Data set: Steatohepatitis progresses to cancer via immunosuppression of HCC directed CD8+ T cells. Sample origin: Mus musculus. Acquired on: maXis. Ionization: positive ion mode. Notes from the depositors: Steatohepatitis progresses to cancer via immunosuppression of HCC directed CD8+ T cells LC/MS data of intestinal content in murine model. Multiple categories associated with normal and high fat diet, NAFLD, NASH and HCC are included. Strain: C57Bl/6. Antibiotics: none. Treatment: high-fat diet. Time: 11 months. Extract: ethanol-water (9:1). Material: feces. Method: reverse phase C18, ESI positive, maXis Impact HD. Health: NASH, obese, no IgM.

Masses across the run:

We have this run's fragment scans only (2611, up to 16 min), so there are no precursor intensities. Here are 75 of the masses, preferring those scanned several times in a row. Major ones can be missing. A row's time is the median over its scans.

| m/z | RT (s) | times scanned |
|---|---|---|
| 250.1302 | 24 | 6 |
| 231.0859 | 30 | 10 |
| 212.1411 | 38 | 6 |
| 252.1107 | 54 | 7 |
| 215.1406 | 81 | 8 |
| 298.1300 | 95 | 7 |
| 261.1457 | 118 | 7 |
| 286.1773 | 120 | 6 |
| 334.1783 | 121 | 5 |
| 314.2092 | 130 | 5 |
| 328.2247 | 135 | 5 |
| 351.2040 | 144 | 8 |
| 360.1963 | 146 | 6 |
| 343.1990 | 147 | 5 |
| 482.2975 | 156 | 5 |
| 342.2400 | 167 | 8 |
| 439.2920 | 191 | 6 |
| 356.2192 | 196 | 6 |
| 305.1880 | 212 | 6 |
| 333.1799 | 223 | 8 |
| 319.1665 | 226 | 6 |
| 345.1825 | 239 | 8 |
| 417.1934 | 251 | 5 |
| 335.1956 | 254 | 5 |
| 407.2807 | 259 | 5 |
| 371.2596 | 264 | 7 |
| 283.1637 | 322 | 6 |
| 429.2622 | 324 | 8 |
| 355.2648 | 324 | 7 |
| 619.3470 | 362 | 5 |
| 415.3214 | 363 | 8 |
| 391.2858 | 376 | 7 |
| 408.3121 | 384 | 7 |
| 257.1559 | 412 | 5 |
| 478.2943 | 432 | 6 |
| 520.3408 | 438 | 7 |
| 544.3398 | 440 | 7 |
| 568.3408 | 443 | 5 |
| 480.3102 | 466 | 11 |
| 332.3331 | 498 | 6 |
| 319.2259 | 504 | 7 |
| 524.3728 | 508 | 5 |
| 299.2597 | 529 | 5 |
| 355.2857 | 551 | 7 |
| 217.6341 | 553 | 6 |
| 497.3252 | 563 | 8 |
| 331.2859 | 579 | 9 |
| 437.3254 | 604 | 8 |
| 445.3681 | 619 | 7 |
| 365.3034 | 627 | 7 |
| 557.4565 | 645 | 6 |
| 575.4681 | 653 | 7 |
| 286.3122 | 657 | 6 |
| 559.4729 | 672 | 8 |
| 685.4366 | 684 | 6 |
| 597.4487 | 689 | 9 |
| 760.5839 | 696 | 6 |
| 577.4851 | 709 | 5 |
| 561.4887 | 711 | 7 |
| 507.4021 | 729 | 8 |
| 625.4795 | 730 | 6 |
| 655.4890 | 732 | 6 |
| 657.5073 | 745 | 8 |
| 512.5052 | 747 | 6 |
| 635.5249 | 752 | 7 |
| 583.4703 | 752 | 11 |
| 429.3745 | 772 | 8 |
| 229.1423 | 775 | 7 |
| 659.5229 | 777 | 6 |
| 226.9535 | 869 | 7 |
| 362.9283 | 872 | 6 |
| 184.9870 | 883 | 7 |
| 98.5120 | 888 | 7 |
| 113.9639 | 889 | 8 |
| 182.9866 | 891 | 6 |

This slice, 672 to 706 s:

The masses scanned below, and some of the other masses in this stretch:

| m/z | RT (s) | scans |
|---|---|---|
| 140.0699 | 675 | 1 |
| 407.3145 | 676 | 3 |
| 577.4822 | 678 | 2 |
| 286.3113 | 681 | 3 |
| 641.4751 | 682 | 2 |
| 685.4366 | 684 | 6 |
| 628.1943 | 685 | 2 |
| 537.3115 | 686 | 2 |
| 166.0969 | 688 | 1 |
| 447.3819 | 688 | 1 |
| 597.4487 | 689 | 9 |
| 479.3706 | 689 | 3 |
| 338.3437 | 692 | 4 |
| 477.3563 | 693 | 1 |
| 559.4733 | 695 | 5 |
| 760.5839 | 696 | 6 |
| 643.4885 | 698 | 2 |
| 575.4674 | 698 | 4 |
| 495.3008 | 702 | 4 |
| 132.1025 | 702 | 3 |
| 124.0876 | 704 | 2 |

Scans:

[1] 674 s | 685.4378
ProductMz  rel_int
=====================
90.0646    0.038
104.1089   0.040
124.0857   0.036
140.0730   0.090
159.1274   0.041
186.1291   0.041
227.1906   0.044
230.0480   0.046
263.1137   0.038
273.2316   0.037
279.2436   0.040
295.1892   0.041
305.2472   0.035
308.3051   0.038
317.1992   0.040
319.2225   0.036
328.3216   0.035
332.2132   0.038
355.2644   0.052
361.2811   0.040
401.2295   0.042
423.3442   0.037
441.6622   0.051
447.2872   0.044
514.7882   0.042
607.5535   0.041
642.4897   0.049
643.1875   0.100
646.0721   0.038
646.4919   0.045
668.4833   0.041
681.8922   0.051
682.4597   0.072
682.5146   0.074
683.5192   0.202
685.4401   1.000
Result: Ion formula probably C42H63NaO4P+. Another ion of the same compound would help confirm this.

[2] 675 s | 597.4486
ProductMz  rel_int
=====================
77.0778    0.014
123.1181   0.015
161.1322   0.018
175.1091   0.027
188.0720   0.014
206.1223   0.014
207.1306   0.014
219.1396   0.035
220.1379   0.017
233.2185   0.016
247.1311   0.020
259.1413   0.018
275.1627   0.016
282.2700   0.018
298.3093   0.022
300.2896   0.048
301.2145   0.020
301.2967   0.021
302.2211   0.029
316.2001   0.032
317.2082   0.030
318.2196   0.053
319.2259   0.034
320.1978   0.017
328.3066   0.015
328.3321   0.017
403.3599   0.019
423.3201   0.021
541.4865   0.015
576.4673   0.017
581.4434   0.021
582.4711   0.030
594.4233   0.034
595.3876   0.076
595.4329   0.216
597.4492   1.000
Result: Ion formula probably C38H61O5+. This scan alone may not settle the call.

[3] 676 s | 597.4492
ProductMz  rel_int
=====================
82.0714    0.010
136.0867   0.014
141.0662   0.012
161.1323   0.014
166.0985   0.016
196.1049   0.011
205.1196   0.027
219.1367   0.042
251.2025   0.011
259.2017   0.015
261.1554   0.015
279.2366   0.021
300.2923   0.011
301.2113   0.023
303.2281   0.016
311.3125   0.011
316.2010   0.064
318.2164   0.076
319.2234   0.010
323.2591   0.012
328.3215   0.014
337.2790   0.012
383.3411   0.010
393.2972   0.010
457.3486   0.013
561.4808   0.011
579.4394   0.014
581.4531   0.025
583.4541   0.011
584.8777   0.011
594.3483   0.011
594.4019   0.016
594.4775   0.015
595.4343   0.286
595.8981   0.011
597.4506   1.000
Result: Ion formula probably C38H61O5+. This scan alone may not settle the call.

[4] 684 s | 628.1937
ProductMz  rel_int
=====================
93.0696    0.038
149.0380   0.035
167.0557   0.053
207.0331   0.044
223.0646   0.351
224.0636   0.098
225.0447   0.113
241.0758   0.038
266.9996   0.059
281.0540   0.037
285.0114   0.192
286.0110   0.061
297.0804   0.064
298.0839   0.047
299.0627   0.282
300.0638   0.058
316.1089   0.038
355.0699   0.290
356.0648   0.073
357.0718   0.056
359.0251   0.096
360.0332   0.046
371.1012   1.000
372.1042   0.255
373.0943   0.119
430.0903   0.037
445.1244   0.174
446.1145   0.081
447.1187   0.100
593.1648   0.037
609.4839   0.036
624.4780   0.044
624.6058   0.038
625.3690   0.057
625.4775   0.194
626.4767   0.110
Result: Reads as siloxane background ion.

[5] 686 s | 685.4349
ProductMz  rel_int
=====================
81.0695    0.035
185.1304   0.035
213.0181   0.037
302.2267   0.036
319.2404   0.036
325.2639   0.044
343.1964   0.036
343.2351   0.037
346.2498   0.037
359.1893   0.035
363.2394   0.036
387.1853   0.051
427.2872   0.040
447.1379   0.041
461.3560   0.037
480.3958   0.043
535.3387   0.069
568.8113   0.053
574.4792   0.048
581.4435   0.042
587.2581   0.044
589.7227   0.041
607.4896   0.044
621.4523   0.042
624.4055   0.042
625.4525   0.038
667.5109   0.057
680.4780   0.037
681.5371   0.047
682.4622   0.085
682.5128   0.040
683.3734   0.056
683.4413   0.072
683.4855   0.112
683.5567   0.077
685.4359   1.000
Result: Ion formula probably C42H63NaO4P+. Another ion of the same compound would help confirm this.

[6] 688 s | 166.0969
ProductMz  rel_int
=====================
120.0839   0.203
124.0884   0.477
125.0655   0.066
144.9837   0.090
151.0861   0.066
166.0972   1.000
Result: Likely formula C8H11N3O ([M+H]+, ion C8H12N3O+). This scan alone may not settle the call.
Fragment ions: 166.0972 = C8H12N3O+ (precursor); 124.0884 = C6H10N3+ loss of C2H2O

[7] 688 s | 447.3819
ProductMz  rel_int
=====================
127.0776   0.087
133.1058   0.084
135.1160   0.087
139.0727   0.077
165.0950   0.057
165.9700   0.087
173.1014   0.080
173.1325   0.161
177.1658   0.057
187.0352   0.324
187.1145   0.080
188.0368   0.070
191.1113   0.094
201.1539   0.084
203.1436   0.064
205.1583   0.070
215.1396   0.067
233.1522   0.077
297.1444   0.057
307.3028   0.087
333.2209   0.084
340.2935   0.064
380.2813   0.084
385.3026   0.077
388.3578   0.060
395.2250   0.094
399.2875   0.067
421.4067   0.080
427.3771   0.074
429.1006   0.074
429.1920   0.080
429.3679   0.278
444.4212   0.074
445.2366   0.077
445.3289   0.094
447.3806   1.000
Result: Ion formula probably C29H51O3+. This scan alone may not settle the call.

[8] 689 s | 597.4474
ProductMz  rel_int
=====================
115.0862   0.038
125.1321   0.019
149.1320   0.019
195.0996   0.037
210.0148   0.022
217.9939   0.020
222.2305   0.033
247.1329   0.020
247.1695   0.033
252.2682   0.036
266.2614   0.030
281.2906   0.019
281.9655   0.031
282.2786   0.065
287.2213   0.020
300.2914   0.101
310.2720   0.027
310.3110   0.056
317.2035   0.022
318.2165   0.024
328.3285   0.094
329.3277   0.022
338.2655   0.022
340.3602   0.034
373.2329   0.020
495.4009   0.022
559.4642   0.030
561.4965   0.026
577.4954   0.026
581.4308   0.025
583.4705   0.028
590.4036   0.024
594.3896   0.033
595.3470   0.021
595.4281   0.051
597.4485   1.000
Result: Ion formula probably C38H61O5+. This scan alone may not settle the call.

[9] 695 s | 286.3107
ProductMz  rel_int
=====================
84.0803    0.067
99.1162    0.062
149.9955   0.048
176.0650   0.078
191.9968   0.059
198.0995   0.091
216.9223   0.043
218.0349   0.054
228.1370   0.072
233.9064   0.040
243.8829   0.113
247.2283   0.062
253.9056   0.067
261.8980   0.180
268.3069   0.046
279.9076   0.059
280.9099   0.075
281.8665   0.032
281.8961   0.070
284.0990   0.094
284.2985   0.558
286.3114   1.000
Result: Ion formula probably C18H40NO+. This scan alone may not settle the call.

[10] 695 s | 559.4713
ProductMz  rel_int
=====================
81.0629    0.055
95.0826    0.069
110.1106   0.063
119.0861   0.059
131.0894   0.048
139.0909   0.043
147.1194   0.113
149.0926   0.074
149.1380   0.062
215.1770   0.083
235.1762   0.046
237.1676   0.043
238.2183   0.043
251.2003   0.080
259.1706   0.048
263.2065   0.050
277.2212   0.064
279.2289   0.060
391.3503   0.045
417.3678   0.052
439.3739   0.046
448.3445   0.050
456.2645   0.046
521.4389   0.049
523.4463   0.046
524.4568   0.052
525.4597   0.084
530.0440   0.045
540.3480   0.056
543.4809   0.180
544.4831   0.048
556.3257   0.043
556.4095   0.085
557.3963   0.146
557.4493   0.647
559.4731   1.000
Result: The ion is C36H63O4+. This scan alone may not settle the call.

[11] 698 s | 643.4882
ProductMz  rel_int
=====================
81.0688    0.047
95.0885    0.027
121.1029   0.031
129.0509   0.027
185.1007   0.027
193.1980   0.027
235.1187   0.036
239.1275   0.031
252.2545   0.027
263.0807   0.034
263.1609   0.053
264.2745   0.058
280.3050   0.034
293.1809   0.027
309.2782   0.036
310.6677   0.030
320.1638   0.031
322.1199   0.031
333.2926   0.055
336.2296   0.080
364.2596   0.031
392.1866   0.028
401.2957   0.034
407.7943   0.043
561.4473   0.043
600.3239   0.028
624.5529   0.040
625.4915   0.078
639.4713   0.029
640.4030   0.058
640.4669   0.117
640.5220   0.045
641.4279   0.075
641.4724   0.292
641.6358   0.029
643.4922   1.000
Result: Ion formula probably C38H68NaO6+. This scan alone may not settle the call.

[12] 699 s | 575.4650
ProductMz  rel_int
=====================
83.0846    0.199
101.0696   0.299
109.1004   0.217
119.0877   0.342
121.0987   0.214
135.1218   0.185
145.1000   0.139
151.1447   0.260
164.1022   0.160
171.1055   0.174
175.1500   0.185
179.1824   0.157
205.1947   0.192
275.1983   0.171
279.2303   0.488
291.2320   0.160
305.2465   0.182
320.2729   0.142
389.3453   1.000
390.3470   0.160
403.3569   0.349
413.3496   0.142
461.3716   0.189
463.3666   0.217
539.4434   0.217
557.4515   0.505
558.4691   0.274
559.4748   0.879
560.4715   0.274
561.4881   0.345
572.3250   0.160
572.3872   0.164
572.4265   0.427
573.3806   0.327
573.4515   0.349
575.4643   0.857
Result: Ion formula probably C36H63O5+. This scan alone may not settle the call.

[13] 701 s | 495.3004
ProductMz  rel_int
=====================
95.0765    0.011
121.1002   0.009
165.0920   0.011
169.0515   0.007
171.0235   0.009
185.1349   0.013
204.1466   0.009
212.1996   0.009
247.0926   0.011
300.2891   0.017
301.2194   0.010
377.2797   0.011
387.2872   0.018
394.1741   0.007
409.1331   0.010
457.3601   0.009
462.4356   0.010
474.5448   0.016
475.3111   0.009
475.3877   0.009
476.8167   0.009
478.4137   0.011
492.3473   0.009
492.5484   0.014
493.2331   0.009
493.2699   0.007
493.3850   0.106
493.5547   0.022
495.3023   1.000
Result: The ion is C29H45NaO3P+. Another ion of the same compound would help confirm this.

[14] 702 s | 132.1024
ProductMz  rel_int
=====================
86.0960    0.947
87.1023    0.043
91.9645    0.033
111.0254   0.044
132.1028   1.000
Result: [M+H]+ of C6H13NO2; a weak lead is Leucine, CC(C)CC(N)C(=O)O or something close to it. Likely class: Carboxylic acids and derivatives. This scan alone may not settle the call.
Fragment ions: 132.1028 = C6H14NO2+ (precursor); 86.0960 = C5H12N+ loss of CH2O2

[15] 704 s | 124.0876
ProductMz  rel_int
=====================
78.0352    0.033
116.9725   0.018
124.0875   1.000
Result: Likely formula C6H9N3 ([M+H]+, ion C6H10N3+). This scan alone may not settle the call.
Ranked candidates for C6H9N3 [M+H]+: benzene-1,3,5-triamine, Nc1cc(N)cc(N)c1 0.28; benzene-1,2,4-triamine, Nc1ccc(N)c(N)c1 0.07; 1,2,3,6a-tetrahydrocyclopenta[d]imidazol-6-amine, NC1=CC=C2NCNC12 0.04; something else 0.61
Fragment ions: 124.0875 = C6H10N3+ (precursor); 78.0352 = C5H4N+ loss of CH6N2

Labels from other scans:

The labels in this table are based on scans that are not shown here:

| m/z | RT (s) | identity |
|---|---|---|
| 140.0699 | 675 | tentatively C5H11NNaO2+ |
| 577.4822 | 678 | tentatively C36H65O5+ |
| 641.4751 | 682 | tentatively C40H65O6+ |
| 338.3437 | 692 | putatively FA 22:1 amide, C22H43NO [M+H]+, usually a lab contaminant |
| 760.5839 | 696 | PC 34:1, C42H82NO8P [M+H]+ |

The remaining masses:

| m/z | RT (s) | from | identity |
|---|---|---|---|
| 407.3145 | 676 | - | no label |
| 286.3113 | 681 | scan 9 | tentatively C18H40NO+ |
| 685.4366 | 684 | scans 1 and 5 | tentatively C42H63NaO4P+ |
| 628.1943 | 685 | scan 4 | probably a siloxane background ion |
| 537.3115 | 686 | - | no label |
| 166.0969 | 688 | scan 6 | probably C8H11N3O [M+H]+ |
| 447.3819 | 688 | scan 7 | tentatively C29H51O3+ |
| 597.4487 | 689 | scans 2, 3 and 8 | tentatively C38H61O5+ |
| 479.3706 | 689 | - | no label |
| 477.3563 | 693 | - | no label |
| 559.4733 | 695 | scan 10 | probably C36H63O4+ |
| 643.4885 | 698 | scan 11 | tentatively C38H68NaO6+ |
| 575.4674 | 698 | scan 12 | tentatively C36H63O5+ |
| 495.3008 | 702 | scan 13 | probably C29H45NaO3P+ |
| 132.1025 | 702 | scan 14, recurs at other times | tentatively Leucine or an isomer, C6H13NO2 [M+H]+ (perhaps background, or a peak's tail) |
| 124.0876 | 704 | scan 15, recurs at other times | probably C6H9N3 [M+H]+ (perhaps background, or a peak's tail) |